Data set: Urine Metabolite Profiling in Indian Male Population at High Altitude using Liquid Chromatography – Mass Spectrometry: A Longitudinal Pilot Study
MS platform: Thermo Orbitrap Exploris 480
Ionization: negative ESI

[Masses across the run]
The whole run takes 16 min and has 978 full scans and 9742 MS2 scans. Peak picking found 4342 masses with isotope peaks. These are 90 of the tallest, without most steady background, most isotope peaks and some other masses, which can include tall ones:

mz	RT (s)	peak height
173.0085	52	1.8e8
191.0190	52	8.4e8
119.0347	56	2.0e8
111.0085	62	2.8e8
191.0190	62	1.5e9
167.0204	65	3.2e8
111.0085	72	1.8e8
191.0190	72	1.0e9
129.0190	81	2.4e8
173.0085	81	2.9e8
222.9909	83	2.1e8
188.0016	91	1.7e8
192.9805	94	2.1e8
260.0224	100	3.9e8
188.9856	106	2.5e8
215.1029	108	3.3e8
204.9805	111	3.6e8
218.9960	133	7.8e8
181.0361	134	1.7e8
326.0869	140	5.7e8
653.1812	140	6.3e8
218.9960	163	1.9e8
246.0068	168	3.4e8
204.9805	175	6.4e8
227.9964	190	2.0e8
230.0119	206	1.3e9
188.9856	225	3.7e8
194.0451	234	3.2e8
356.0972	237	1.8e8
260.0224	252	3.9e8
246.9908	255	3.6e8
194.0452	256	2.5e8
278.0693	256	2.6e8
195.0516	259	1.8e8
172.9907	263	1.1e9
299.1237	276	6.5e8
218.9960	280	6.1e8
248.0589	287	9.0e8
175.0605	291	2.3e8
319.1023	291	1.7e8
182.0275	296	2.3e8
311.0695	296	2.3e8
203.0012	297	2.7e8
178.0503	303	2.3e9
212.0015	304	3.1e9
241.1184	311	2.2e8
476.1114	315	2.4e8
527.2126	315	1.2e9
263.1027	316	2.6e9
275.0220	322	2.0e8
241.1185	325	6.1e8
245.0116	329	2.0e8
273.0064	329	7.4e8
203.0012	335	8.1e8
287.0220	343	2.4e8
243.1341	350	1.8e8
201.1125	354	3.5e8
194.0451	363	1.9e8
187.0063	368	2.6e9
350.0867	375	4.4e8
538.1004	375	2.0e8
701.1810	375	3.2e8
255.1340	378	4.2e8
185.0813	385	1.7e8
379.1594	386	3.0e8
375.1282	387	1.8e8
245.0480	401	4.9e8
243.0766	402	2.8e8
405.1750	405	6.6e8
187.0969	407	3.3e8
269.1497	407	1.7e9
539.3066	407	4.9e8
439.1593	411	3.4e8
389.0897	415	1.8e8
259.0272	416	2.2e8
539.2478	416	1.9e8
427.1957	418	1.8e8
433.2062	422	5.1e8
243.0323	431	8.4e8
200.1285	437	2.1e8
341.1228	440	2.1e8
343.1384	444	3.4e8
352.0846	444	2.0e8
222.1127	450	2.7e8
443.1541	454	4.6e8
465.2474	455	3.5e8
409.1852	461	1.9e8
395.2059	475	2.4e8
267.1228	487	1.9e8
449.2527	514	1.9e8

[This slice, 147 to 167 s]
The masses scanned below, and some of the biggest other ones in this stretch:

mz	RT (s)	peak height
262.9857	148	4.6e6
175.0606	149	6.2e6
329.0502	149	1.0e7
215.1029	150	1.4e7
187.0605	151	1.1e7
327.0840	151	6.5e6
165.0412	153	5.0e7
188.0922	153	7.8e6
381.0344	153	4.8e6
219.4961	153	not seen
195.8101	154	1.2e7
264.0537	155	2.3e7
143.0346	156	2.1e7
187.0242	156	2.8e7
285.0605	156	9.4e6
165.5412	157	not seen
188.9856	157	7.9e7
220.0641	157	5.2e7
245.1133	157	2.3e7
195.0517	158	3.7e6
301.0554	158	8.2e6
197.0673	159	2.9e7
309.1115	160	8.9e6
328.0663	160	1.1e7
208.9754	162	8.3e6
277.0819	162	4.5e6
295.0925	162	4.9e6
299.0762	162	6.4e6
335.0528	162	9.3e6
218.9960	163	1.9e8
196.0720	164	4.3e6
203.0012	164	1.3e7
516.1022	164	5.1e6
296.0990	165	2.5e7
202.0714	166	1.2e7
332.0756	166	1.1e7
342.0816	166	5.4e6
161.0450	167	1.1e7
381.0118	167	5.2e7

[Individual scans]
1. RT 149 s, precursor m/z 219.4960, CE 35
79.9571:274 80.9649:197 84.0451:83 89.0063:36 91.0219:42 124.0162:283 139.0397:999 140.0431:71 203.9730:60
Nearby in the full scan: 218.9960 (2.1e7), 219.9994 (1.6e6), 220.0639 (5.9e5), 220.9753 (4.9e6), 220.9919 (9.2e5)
Not annotated.

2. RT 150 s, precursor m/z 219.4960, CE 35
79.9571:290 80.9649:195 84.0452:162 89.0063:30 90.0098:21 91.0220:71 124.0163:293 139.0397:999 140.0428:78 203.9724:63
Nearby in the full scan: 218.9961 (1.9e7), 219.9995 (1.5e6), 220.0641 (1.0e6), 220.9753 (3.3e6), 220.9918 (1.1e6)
Not annotated.

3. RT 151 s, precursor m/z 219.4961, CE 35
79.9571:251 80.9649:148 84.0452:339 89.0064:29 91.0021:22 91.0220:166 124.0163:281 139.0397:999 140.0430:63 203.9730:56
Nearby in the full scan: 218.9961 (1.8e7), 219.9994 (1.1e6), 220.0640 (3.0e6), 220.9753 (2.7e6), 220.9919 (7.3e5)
Not annotated.

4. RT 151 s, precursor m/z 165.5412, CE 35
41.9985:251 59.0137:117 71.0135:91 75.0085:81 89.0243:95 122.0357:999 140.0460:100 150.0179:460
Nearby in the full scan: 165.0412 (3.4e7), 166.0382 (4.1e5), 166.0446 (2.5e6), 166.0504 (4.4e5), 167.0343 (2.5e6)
No confident match or formula.

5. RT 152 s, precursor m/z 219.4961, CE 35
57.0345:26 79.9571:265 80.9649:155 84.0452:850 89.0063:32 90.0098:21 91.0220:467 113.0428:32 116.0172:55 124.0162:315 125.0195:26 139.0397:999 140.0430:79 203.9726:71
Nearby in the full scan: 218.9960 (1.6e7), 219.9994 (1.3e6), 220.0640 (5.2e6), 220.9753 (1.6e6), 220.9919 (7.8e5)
Unknown.

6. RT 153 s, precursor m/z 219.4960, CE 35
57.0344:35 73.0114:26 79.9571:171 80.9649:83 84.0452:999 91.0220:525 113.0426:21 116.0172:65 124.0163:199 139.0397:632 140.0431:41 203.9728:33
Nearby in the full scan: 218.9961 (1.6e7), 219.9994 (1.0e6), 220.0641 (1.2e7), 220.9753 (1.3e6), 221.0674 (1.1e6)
No annotation.

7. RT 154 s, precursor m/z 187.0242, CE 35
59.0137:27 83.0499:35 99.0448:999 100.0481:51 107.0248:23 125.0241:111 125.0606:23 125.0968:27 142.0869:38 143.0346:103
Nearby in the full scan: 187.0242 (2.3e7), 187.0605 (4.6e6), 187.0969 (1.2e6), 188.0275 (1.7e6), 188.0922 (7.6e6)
Likely formula C7H8O6 ([M-H]-, ion C7H7O6-). Confidence 1.00.
Assigned peaks: 143.0346 C6H7O4- | 125.0241 C6H5O3- | 99.0448 C5H7O2-
Structure candidates for C7H8O6 [M-H]-, most likely first: Homoaconitic acid, O=C(O)C=C(CCC(=O)O)C(=O)O: 0.35 | but-2-ene-1,2,3-tricarboxylic acid, CC(C(=O)O)=C(CC(=O)O)C(=O)O: 0.13 | 2-methylprop-1-ene-1,1,3-tricarboxylic acid, CC(CC(=O)O)=C(C(=O)O)C(=O)O: 0.04 | none of these: 0.48

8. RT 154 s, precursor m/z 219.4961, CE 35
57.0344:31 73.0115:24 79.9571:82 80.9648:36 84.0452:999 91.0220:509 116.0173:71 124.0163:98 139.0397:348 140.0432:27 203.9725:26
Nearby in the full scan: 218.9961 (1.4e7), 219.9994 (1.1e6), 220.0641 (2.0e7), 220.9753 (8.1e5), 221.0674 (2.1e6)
Not annotated.

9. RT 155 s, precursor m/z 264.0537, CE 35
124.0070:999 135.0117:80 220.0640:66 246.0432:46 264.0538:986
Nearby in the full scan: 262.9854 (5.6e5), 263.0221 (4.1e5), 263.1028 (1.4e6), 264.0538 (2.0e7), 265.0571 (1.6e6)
Likely formula C9H15NO6S ([M-H]-, ion C9H14NO6S-). Confidence 0.98. Likely class: Fatty Acyls.
Assigned peaks: 264.0538 C9H14NO6S- precursor | 246.0432 C9H12NO5S- | 220.0640 C8H14NO4S- | 135.0117 C4H7O3S- | 124.0070 C2H6NO3S-

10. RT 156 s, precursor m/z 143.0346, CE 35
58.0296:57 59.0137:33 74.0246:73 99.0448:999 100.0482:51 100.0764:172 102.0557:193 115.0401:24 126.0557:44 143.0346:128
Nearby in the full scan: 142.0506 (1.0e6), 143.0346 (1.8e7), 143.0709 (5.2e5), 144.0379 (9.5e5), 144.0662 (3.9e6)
Appears at about the same time as scan 7, whose fragments include this mass, so it may be a piece formed before the scan. Going by this scan only: Likely formula C6H8O4 ([M-H]-, ion C6H7O4-). Confidence 0.96.
Assigned peaks: 143.0346 C6H7O4- precursor | 99.0448 C5H7O2-
Structure candidates for C6H8O4 [M-H]-, most likely first: 2-hexenedioic acid, O=C(O)C=CCCC(=O)O: 0.04 | dimethylmaleic acid, CC(C(=O)O)=C(C)C(=O)O: 0.04 | 2-methylideneglutaric acid, C=C(CCC(=O)O)C(=O)O: 0.04 | none of these: 0.88

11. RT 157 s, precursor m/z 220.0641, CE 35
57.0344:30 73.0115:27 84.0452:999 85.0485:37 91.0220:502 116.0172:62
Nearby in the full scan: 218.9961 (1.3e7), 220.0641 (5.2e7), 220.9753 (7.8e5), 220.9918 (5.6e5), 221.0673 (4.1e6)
Likely formula C8H15NO4S ([M-H]-, ion C8H14NO4S-). Confidence 1.00. Likely class: Carboxylic acids and derivatives.
Assigned peaks: 116.0172 C4H6NOS- | 91.0220 C3H7OS- | 84.0452 C4H6NO-
Structure candidates for C8H15NO4S [M-H]-, most likely first: N-Acetyl-S-(2-hydroxypropyl)-cysteine, CC(=O)NC(CSCC(C)O)C(=O)O: 0.10 | 2-acetamido-3-propylsulfinylpropanoic acid, CCCS(=O)CC(NC(C)=O)C(=O)O: 0.08 | none of these: 0.82

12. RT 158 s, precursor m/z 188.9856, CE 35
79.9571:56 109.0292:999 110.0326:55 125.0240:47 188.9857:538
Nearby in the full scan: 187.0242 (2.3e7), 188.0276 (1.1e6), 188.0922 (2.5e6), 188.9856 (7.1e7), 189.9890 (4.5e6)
Likely formula C6H6O5S ([M-H]-, ion C6H5O5S-). Confidence 1.00.
Assigned peaks: 188.9857 C6H5O5S- precursor | 125.0240 C6H5O3- | 109.0292 C6H5O2-
Structure candidates for C6H6O5S [M-H]-, most likely first: Pyrocatechol sulfate, O=S(=O)(O)Oc1ccccc1O: 0.08 | resorcinol sulfate, O=S(=O)(O)Oc1cccc(O)c1: 0.08 | Quinol sulfate, O=S(=O)(O)Oc1ccc(O)cc1: 0.04 | none of these: 0.80

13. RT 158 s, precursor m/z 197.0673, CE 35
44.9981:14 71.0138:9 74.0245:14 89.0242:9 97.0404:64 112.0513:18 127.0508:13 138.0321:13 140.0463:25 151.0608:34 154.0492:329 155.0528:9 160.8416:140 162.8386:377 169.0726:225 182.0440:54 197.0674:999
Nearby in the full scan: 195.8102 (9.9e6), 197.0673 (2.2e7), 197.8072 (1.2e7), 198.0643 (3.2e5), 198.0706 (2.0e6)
Ion formula C7H9N4O3-; adduct and structure open. Confidence 1.00. Likely class: Diazines.
Assigned peaks: 197.0674 C7H9N4O3- precursor | 182.0440 C6H6N4O3-• | 169.0726 C6H9N4O2- | 154.0492 C5H6N4O2-• | 140.0463 C5H6N3O2- | 112.0513 C4H6N3O- | 97.0404 C4H5N2O-

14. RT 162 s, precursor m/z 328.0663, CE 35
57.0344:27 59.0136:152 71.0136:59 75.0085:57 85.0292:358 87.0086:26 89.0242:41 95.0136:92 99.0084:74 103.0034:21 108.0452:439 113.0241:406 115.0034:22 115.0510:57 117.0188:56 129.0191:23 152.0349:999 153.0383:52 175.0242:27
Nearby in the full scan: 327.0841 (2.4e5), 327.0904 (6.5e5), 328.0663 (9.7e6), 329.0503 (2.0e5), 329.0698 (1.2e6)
Likely formula C13H15NO9 ([M-H]-, ion C13H14NO9-). Confidence 1.00. Likely class: Organooxygen compounds.
Assigned peaks: 152.0349 C7H6NO3- | 117.0188 C4H5O4- | 113.0241 C5H5O3- | 108.0452 C6H6NO- | 99.0084 C4H3O3- | 95.0136 C5H3O2- | 89.0242 C3H5O3- | 85.0292 C4H5O2- | 75.0085 C2H3O3- | 71.0136 C3H3O2- | 59.0136 C2H3O2-

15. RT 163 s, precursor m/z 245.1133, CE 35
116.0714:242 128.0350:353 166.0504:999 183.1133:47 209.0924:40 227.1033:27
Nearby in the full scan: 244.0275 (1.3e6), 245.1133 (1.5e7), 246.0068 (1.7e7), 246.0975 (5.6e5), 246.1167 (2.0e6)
Ion formula C10H17N2O5-; adduct and structure open. Confidence 0.97. Likely class: Carboxylic acids and derivatives. This scan alone may not settle the call.
Assigned peaks: 183.1133 C9H15N2O2- | 166.0504 C8H8NO3- | 128.0350 C5H6NO3- | 116.0714 C5H10NO2-

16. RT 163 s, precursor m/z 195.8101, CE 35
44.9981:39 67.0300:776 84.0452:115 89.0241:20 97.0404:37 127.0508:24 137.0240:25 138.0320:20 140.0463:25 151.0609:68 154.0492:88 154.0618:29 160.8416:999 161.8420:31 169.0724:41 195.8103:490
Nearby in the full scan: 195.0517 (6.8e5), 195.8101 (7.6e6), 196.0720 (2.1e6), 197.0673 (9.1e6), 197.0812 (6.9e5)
Reads as inorganic or metal-containing ion. This scan alone may not settle the call. Confidence 0.77.

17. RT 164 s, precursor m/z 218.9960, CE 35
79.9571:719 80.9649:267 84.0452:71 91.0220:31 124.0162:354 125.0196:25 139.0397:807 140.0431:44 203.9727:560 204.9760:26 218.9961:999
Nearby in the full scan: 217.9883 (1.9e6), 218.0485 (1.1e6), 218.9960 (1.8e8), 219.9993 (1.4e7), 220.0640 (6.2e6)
Likely formula C7H8O6S ([M-H]-, ion C7H7O6S-). Confidence 1.00. Likely class: Organic sulfuric acids and derivatives.
Assigned peaks: 218.9961 C7H7O6S- precursor | 203.9727 C6H4O6S-• | 139.0397 C7H7O3- | 124.0162 C6H4O3-• | 80.9649 HO3S-
Structure candidates for C7H8O6S [M-H]-, most likely first: COc1cc(OS(=O)(=O)O)ccc1O (in silico): 0.13 | (4-hydroxy-2-methoxyphenyl) hydrogen sulfate, COc1cc(O)ccc1OS(=O)(=O)O: 0.09 | 2-methylpyrogallol sulfate, COc1c(O)cccc1OS(=O)(=O)O: 0.06 | none of these: 0.72

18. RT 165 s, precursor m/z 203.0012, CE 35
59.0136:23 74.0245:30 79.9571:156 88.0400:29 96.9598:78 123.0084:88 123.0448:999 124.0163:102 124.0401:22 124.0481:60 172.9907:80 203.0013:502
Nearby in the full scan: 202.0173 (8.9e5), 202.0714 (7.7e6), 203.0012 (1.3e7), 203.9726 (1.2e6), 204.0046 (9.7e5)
Likely formula C7H8O5S ([M-H]-, ion C7H7O5S-). Confidence 0.97. Likely class: Organic sulfuric acids and derivatives.
Assigned peaks: 203.0013 C7H7O5S- precursor | 172.9907 C6H5O4S- | 124.0163 C6H4O3-• | 123.0448 C7H7O2- | 96.9598 HO4S-
Structure candidates for C7H8O5S [M-H]-, most likely first: [3-(hydroxymethyl)phenyl] hydrogen sulfate, O=S(=O)(O)Oc1cccc(CO)c1 (in silico): 0.09 | O=S(=O)(O)Oc1ccccc1CO (in silico): 0.08 | none of these: 0.83

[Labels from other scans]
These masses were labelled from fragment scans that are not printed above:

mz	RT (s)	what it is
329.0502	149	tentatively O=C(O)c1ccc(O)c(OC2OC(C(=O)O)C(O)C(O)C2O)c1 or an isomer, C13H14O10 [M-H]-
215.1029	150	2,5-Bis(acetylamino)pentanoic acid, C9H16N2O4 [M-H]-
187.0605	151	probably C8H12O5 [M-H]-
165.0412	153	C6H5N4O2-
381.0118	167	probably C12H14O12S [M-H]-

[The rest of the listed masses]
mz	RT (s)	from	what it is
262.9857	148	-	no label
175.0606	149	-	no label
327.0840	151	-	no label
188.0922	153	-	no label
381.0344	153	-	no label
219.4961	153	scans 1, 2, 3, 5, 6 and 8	no label
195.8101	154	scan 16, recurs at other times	probably an inorganic or metal-containing ion (perhaps background, or a peak's tail)
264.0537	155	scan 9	probably C9H15NO6S [M-H]-
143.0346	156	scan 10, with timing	C6H7O4-, probably an in-source fragment of the molecule that gives 187.0242 (C7H8O6)
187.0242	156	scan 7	probably C7H8O6 [M-H]-
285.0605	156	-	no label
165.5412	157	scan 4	no label
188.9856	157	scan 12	probably C6H6O5S [M-H]-
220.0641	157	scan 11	probably C8H15NO4S [M-H]-
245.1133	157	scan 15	probably C10H17N2O5-
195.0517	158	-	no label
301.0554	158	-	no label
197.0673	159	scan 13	C7H9N4O3-
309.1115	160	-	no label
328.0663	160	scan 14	probably C13H15NO9 [M-H]-
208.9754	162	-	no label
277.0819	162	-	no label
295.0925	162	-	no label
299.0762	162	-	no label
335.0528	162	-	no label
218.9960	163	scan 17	probably C7H8O6S [M-H]-
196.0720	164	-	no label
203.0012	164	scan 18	probably C7H8O5S [M-H]-
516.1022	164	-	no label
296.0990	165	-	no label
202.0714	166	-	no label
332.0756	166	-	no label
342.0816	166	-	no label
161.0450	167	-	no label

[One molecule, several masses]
- At 156 s, 2 masses probably come from one molecule, C7H8O6: 187.0242 [M-H]- and 143.0346 fragment.